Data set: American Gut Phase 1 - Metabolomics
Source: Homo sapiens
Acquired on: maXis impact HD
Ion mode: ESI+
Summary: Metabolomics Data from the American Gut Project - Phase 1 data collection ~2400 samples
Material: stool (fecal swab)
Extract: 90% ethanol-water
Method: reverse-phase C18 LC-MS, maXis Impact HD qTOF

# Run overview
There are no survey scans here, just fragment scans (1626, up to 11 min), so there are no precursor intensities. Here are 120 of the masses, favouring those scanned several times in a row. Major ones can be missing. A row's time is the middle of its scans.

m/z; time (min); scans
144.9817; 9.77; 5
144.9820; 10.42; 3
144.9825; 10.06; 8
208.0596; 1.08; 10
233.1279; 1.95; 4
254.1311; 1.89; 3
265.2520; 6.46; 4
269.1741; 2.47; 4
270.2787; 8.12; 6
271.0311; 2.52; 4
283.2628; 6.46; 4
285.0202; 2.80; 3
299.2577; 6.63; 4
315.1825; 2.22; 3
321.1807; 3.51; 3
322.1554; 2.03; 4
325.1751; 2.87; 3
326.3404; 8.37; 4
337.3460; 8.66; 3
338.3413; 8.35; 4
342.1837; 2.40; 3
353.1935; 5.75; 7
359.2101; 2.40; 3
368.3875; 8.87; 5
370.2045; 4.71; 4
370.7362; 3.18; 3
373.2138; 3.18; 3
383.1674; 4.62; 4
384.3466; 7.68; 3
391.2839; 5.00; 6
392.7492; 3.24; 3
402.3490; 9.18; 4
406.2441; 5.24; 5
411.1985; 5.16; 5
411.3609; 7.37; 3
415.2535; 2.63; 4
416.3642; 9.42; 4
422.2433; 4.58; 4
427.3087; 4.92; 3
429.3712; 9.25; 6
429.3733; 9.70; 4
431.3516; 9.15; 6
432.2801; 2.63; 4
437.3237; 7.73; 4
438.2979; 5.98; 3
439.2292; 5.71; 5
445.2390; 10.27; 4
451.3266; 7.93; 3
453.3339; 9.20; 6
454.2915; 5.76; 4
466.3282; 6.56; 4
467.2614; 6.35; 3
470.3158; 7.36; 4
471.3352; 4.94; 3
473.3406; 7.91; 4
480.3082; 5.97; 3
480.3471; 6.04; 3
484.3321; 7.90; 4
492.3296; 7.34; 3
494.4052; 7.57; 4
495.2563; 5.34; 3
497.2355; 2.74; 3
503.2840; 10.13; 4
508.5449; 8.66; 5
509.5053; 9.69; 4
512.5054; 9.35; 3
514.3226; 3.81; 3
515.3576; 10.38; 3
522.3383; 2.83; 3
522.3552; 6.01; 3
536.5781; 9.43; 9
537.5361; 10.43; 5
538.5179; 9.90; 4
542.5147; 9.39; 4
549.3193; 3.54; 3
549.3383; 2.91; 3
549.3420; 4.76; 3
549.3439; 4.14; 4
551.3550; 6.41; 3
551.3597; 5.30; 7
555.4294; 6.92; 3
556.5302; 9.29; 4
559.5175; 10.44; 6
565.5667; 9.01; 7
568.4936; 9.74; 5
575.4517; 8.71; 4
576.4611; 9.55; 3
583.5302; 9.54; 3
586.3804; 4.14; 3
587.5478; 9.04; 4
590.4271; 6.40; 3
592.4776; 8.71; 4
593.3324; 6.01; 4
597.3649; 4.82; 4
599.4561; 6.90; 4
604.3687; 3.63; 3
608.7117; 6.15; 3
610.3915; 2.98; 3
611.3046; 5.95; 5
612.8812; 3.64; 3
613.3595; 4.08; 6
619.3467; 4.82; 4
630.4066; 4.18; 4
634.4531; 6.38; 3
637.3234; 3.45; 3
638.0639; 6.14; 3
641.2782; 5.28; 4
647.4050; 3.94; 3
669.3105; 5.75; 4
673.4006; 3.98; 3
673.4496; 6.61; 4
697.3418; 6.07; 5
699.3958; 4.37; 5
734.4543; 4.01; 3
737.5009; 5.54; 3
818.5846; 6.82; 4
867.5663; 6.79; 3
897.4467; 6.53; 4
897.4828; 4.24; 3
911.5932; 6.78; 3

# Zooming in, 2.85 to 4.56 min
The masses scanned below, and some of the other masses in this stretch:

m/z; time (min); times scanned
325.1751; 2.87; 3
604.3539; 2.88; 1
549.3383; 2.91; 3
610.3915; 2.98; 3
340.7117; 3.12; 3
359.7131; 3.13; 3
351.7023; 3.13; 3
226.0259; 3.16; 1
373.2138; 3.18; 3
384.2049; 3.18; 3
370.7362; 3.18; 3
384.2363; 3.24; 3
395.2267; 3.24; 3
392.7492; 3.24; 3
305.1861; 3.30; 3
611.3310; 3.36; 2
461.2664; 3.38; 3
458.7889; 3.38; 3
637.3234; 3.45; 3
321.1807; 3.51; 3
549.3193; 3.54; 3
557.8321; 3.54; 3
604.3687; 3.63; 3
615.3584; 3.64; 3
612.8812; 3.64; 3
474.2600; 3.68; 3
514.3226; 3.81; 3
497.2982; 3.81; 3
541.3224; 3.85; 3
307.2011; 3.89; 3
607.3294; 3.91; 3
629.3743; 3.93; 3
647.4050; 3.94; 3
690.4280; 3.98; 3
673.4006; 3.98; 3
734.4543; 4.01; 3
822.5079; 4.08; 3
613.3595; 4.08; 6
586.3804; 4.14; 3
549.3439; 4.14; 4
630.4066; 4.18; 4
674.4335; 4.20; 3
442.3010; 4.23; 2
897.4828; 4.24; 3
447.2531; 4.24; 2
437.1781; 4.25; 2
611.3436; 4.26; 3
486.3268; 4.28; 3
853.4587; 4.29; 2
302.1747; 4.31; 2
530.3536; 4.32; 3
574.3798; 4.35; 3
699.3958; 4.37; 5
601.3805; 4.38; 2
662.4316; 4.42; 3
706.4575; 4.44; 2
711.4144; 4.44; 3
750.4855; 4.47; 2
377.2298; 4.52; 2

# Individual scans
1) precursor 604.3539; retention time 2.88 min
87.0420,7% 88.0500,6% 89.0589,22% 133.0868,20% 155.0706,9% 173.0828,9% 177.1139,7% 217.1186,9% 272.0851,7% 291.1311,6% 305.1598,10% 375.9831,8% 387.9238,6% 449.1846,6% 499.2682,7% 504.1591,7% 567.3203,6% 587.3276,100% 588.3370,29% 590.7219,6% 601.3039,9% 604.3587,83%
Best formula C30H51N3O8 as [M+Na]+; not identified further.
Peak assignments: m/z 604.3587 precursor | m/z 588.3370 C30H49N2NaO8+• | m/z 587.3276 C30H48N2NaO8+ (NH3 lost) | m/z 499.2682 C27H40NaO7+ (C3H11N3O lost) | m/z 305.1598 C14H25O7+ | m/z 291.1311 C13H20N2NaO4+ | m/z 272.0851 C8H15N3NaO6+ | m/z 155.0706 C8H11O3+

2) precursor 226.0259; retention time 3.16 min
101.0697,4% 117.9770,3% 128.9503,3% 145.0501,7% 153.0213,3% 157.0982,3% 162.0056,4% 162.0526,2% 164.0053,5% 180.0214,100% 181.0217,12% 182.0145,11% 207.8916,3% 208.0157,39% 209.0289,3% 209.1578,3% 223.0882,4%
Ion C10H9ClNO3+, likely [M+H]+ of C10H8ClNO3; structure open. Confidence 0.95.
Peak assignments: m/z 208.0157 C10H7ClNO2+ (H2O lost) | m/z 180.0214 C9H7ClNO+ (CH2O2 lost)

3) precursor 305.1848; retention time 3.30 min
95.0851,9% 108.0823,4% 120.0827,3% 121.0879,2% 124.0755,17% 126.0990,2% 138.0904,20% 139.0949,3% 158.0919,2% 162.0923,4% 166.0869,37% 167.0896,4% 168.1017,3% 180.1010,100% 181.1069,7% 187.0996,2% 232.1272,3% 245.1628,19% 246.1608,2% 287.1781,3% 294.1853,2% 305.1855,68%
The ion is C17H25N2O3+. Confidence 0.98.
Peak assignments: m/z 305.1855 precursor | m/z 245.1628 C15H21N2O+ (C2H4O2 lost) | m/z 180.1010 C10H14NO2+ (C7H11NO lost) | m/z 166.0869 C9H12NO2+ (C8H13NO lost) | m/z 138.0904 C8H12NO+ (C9H13NO2 lost) | m/z 124.0755 C7H10NO+ (C10H15NO2 lost) | m/z 95.0851 C7H11+

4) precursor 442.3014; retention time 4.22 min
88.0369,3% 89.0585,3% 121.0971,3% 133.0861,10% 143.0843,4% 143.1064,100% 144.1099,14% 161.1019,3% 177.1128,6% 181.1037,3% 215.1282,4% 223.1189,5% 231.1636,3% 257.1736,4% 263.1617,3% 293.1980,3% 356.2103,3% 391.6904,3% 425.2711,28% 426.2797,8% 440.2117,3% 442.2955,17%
Likely CCCCCC(=O)OCCOCCOCCOCCOCCOCCOCCO (C20H40O9, [M+NH4]+). Confidence 0.72.
Candidates for C20H40O9 [M+NH4]+, with the chance of each: CCCCCC(=O)OCCOCCOCCOCCOCCOCCOCCO, p=0.72 | none of these, p=0.28
Peak assignments: m/z 442.2955 precursor | m/z 425.2711 C20H41O9+ (NH3 lost) | m/z 177.1128 C8H17O4+ (*CCOCCOCCOCCO) | m/z 143.1064 C8H15O2+ (*CCOC(=O)CCCCC) | m/z 133.0861 C6H13O3+ (*CCOCCOCCO)

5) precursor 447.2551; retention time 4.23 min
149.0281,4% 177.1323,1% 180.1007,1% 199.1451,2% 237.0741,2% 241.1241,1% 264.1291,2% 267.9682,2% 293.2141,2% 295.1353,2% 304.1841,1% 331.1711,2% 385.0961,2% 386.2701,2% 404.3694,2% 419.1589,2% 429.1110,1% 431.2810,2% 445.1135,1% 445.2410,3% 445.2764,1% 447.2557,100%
Elutes with scan 4, and together they fit one molecule, C20H40O9, as [M+NH4]+ there and [M+Na]+ here. That would make the ion C20H40NaO9+.

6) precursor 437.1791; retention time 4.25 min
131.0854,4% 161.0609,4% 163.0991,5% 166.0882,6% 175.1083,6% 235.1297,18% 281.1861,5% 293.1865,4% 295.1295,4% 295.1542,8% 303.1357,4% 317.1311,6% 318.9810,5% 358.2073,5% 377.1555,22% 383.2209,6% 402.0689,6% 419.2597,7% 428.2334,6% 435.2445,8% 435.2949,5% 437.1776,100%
Tentative composition C20H30NaO9+.

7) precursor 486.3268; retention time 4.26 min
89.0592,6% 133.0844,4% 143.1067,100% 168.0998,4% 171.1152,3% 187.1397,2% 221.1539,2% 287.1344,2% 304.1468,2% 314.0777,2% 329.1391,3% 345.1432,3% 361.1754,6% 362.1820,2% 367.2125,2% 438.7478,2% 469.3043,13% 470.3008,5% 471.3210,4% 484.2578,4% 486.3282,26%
Tentative composition C22H48NO10+. This ion alone may not settle the call. Confidence 0.85.
Peak assignments: m/z 486.3282 precursor | m/z 143.1067 C8H15O2+ | m/z 89.0592 C4H9O2+

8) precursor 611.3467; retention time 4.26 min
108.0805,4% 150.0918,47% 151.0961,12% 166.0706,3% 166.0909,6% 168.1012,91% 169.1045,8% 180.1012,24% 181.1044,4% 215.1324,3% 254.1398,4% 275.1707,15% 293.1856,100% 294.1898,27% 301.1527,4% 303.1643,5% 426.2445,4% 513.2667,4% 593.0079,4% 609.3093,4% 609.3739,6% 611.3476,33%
Ion C33H47N4O7+, likely [M+H]+ of C33H46N4O7; structure open. Confidence 0.82. Likely class: Tetrapyrroles and derivatives.
Peak assignments: m/z 611.3476 precursor | m/z 303.1643 C12H23N4O5+ | m/z 293.1856 C16H25N2O3+ | m/z 275.1707 C11H23N4O4+ | m/z 180.1012 C10H14NO2+ | m/z 168.1012 C9H14NO2+ | m/z 150.0918 C9H12NO+

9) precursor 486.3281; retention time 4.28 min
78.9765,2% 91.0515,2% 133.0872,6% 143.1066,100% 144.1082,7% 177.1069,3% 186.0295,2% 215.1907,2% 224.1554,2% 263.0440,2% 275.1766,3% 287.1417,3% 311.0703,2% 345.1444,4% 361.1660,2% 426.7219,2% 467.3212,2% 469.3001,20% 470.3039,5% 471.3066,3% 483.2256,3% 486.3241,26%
Tentative composition C22H48NO10+. This ion alone may not settle the call. Confidence 0.85.
Peak assignments: m/z 486.3241 precursor | m/z 469.3001 C22H45O10+ (NH3 lost) | m/z 143.1066 C8H15O2+

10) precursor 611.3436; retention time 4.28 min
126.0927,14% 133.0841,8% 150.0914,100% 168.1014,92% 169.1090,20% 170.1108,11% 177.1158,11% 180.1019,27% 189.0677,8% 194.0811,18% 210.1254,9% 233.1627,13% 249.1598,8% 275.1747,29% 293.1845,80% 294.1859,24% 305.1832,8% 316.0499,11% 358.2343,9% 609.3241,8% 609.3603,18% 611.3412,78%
Ion C33H47N4O7+, likely [M+H]+ of C33H46N4O7; structure open. Confidence 0.79. Likely class: Tetrapyrroles and derivatives. A better scan would help confirm this.
Peak assignments: m/z 611.3412 precursor | m/z 293.1845 C16H25N2O3+ | m/z 275.1747 C16H23N2O2+ | m/z 249.1598 C14H21N2O2+ | m/z 194.0811 C10H12NO3+ | m/z 180.1019 C10H14NO2+ | m/z 168.1014 C9H14NO2+ | m/z 150.0914 C9H12NO+

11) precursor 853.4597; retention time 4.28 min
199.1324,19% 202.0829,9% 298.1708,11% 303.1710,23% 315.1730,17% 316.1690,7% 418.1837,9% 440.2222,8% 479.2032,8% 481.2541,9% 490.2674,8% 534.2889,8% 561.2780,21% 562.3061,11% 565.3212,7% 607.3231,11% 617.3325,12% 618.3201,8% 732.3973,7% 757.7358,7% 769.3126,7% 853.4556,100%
Formula: undetermined. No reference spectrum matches.

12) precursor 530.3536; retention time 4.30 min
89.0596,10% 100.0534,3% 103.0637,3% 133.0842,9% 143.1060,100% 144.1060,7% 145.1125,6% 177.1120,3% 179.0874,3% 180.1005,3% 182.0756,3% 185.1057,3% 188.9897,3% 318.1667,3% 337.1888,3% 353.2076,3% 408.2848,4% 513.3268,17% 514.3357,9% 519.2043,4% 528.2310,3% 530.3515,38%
Tentatively CCCCCC(=O)OCCOCCOCCOCCOCCOCCOCCOCCOCCO (C24H48O11, [M+NH4]+). Confidence 0.68. Likely class: Fatty Acyls.
Candidates for C24H48O11 [M+NH4]+, with the chance of each: CCCCCC(=O)OCCOCCOCCOCCOCCOCCOCCOCCOCCO, p=0.68 | none of these, p=0.32
Peak assignments: m/z 530.3515 precursor | m/z 513.3268 C24H49O11+ (NH3 lost) | m/z 143.1060 C8H15O2+ | m/z 89.0596 C4H9O2+

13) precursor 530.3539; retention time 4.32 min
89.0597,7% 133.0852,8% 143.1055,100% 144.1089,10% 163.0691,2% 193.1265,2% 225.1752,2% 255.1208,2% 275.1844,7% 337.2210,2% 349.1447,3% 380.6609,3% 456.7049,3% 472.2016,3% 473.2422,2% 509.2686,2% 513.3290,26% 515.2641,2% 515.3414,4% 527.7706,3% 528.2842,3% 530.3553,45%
Tentatively CCCCCC(=O)OCCOCCOCCOCCOCCOCCOCCOCCOCCO (C24H48O11, [M+NH4]+). Confidence 0.68.
Candidates for C24H48O11 [M+NH4]+, with the chance of each: CCCCCC(=O)OCCOCCOCCOCCOCCOCCOCCOCCOCCO, p=0.68 | none of these, p=0.32
Peak assignments: m/z 530.3553 precursor | m/z 513.3290 C24H49O11+ (NH3 lost) | m/z 275.1844 C14H27O5+ | m/z 143.1055 C8H15O2+ | m/z 133.0852 C6H13O3+ | m/z 89.0597 C4H9O2+

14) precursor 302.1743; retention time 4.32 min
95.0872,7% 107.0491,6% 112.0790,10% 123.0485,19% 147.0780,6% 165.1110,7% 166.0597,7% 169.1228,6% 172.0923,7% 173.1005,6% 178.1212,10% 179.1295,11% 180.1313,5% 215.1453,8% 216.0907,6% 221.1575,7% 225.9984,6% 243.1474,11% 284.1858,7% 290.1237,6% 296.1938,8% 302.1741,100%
The ion is C18H24NO3+. A better scan would help confirm this.

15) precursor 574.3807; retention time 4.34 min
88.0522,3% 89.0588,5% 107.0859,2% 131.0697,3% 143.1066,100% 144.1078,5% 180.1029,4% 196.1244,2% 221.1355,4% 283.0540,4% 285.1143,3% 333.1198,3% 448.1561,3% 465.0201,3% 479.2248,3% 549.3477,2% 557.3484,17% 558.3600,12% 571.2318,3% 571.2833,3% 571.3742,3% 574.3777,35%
Tentatively CCCCCC(=O)OCCOCCOCCOCCOCCOCCOCCOCCOCCOCCO (C26H52O12, [M+NH4]+). Confidence 0.64.
Candidates for C26H52O12 [M+NH4]+, with the chance of each: CCCCCC(=O)OCCOCCOCCOCCOCCOCCOCCOCCOCCOCCO, p=0.64 | CCC(C)(C)C(=O)OCCOCCOCCOCCOCCOCCOCCOCCOCCOCCO, p=0.04 | none of these, p=0.32
Peak assignments: m/z 574.3777 precursor | m/z 143.1066 C8H15O2+ | m/z 89.0588 C4H9O2+

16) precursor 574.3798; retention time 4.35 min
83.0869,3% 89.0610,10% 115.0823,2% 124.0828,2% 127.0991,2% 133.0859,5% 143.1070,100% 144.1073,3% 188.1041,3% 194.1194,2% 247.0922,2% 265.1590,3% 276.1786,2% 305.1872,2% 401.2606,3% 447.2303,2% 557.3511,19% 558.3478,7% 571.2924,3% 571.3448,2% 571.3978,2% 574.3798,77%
Tentatively CCCCCC(=O)OCCOCCOCCOCCOCCOCCOCCOCCOCCOCCO (C26H52O12, [M+NH4]+). Confidence 0.67. Likely class: Fatty Acyls.
Candidates for C26H52O12 [M+NH4]+, with the chance of each: CCCCCC(=O)OCCOCCOCCOCCOCCOCCOCCOCCOCCOCCO, p=0.67 | CCC(C)(C)C(=O)OCCOCCOCCOCCOCCOCCOCCOCCOCCOCCO, p=0.04 | none of these, p=0.29
Peak assignments: m/z 574.3798 precursor | m/z 558.3478 C25H52NO12+ (CH4 lost) | m/z 557.3511 C26H53O12+ (NH3 lost) | m/z 143.1070 C8H15O2+ | m/z 133.0859 C6H13O3+

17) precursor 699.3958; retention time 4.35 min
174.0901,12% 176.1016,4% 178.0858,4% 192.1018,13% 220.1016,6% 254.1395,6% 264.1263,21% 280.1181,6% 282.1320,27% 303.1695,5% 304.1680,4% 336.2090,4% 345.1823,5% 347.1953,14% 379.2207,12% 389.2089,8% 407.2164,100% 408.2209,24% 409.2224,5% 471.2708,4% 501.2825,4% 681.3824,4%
Tentative formulas, best first: C37H55N4O9+, score 0.14. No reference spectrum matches.

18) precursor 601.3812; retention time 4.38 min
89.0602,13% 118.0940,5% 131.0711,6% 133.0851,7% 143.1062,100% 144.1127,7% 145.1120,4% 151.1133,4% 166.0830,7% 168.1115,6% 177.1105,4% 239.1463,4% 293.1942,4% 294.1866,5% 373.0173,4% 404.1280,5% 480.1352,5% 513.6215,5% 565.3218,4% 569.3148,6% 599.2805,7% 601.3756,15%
Tentative composition C28H57O13+. Confidence 0.54.
Peak assignments: m/z 601.3756 precursor | m/z 293.1942 C14H29O6+ | m/z 143.1062 C8H15O2+ | m/z 133.0851 C6H13O3+ | m/z 89.0602 C4H9O2+

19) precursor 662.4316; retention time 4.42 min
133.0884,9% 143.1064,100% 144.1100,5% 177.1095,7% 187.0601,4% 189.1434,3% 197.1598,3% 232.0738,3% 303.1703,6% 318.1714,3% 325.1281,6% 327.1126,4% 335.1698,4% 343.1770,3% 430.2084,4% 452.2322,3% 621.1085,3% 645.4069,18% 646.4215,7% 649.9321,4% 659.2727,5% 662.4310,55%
Tentative composition C30H64NO14+. Confidence 0.86.
Peak assignments: m/z 662.4310 precursor | m/z 645.4069 C30H61O14+ (NH3 lost) | m/z 335.1698 C15H27O8+ | m/z 325.1281 C16H21O7+ | m/z 143.1064 C8H15O2+

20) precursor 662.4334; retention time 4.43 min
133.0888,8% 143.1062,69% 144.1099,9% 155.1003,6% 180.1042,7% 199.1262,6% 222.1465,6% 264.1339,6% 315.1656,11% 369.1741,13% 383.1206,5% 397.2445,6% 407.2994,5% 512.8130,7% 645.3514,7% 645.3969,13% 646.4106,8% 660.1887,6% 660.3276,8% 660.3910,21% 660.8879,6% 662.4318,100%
The ion is C30H64NO14+. A better scan would help confirm this. Confidence 0.92.
Peak assignments: m/z 662.4318 precursor | m/z 407.2994 C21H43O7+ | m/z 397.2445 C18H37O9+ | m/z 315.1656 C12H27O9+ | m/z 143.1062 C8H15O2+ | m/z 133.0888 C9H11N+•

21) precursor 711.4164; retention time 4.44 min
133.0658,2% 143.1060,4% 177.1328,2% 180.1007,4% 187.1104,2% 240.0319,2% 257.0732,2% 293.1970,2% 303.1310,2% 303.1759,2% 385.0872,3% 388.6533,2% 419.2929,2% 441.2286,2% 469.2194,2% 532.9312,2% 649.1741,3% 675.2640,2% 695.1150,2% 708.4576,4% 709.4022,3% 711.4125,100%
Tentative composition C32H64NaO15+. This ion alone may not settle the call.

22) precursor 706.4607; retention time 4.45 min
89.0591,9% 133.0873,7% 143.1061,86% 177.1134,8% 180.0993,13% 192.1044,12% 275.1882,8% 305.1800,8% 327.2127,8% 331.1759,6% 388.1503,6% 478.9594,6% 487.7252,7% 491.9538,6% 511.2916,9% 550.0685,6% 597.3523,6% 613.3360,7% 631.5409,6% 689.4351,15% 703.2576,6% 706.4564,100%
Tentative composition C32H68NO15+. A better scan would help confirm this. Confidence 0.81.
Peak assignments: m/z 706.4564 precursor | m/z 331.1759 C16H27O7+ | m/z 143.1061 C8H15O2+ | m/z 89.0591 C4H9O2+

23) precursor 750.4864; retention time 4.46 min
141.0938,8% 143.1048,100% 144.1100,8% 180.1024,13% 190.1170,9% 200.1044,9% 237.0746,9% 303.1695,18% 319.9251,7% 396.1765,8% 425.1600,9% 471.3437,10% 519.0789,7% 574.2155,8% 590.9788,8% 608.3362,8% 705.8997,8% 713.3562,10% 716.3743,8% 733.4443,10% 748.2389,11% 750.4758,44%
Tentative composition C34H72NO16+. A better scan would help confirm this. Some main peaks are unassigned, so the spectrum may be mixed.

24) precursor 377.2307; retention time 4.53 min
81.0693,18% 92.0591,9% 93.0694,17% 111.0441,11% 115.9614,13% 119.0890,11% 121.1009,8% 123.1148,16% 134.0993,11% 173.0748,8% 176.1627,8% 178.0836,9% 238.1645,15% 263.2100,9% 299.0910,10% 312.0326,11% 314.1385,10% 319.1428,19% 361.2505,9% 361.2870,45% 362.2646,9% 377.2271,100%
Tentative composition C20H34NaO5+. The call may need more than this one scan.

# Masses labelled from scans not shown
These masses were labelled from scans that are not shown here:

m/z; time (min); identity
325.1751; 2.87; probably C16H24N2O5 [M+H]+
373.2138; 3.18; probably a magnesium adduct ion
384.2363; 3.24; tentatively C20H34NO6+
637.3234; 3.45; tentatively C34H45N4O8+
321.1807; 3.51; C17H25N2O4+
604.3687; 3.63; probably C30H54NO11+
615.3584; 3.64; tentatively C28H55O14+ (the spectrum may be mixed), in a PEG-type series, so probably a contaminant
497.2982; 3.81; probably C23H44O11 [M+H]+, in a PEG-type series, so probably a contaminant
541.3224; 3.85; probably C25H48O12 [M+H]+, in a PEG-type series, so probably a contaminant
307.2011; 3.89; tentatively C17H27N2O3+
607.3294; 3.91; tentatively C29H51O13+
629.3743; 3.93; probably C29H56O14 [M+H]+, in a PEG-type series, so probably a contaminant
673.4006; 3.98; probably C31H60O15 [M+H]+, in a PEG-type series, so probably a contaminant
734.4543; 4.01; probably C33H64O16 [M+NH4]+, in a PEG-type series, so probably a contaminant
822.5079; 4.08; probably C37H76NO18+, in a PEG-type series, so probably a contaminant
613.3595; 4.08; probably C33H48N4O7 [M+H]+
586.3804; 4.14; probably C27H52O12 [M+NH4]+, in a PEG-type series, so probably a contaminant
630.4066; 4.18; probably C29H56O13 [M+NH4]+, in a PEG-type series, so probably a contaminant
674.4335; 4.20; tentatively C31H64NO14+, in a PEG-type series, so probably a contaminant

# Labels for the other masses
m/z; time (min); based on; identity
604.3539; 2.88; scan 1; probably C30H51N3O8 [M+Na]+
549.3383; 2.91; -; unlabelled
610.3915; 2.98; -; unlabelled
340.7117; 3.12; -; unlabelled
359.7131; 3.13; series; likely a PEG-type polymer or detergent, in a series 44.026 Da apart in neutral mass
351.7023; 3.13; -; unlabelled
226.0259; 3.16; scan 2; probably C10H8ClNO3 [M+H]+
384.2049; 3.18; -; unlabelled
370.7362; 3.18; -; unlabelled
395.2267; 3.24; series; likely a PEG-type polymer or detergent, in a series 44.026 Da apart in neutral mass
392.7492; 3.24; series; likely a PEG-type polymer or detergent, in a series 44.026 Da apart in neutral mass
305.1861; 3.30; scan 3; C17H25N2O3+
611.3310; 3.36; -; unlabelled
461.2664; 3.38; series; likely a PEG-type polymer or detergent, in a series 44.026 Da apart in neutral mass
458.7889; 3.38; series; likely a PEG-type polymer or detergent, in a series 44.026 Da apart in neutral mass
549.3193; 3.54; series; likely a PEG-type polymer or detergent, in a series 44.026 Da apart in neutral mass
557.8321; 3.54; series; likely a PEG-type polymer or detergent, in a series 44.026 Da apart in neutral mass
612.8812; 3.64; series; likely a PEG-type polymer or detergent, in a series 44.026 Da apart in neutral mass
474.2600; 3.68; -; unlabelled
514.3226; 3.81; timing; probably [M+NH4]+ of the molecule that gives 497.2982 (C23H44O11), in a PEG-type series, so probably a contaminant
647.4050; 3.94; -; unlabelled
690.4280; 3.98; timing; probably [M+NH4]+ of the molecule that gives 673.4006 (C31H60O15), in a PEG-type series, so probably a contaminant
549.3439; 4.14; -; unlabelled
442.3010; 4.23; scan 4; likely CCCCCC(=O)OCCOCCOCCOCCOCCOCCOCCO, C20H40O9 [M+NH4]+, usually a lab contaminant
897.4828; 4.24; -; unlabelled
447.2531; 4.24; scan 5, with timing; probably [M+Na]+ of the molecule that gives 442.3010 (likely CCCCCC(=O)OCCOCCOCCOCCOCCOCCOCCO), usually a lab contaminant
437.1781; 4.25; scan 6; tentatively C20H30NaO9+
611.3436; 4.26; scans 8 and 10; probably C33H46N4O7 [M+H]+
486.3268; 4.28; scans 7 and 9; tentatively C22H48NO10+
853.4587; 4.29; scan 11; unlabelled
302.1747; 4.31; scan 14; probably C18H24NO3+
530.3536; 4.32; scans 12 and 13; tentatively CCCCCC(=O)OCCOCCOCCOCCOCCOCCOCCOCCOCCO, C24H48O11 [M+NH4]+, usually a lab contaminant
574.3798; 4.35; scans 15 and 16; tentatively CCCCCC(=O)OCCOCCOCCOCCOCCOCCOCCOCCOCCOCCO, C26H52O12 [M+NH4]+, usually a lab contaminant
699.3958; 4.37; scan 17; unlabelled
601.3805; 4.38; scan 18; tentatively C28H57O13+, in a PEG-type series, so probably a contaminant
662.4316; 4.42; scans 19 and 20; tentatively C30H64NO14+
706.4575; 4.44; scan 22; tentatively C32H68NO15+
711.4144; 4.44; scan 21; tentatively C32H64NaO15+
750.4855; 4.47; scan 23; tentatively C34H72NO16+ (the spectrum may be mixed)
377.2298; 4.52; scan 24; tentatively C20H34NaO5+

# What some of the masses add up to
- At 3.81 min, 2 masses probably come from one molecule, C23H44O11, in a PEG-type series, so probably a contaminant: 497.2982 [M+H]+ and 514.3226 [M+NH4]+.
- At 3.98 min, 2 masses probably come from one molecule, C31H60O15, in a PEG-type series, so probably a contaminant: 673.4006 [M+H]+ and 690.4280 [M+NH4]+.
- At 4.23 min, 2 masses probably come from one molecule, likely CCCCCC(=O)OCCOCCOCCOCCOCCOCCOCCO (C20H40O9), usually a lab contaminant: 442.3010 [M+NH4]+ and 447.2531 [M+Na]+.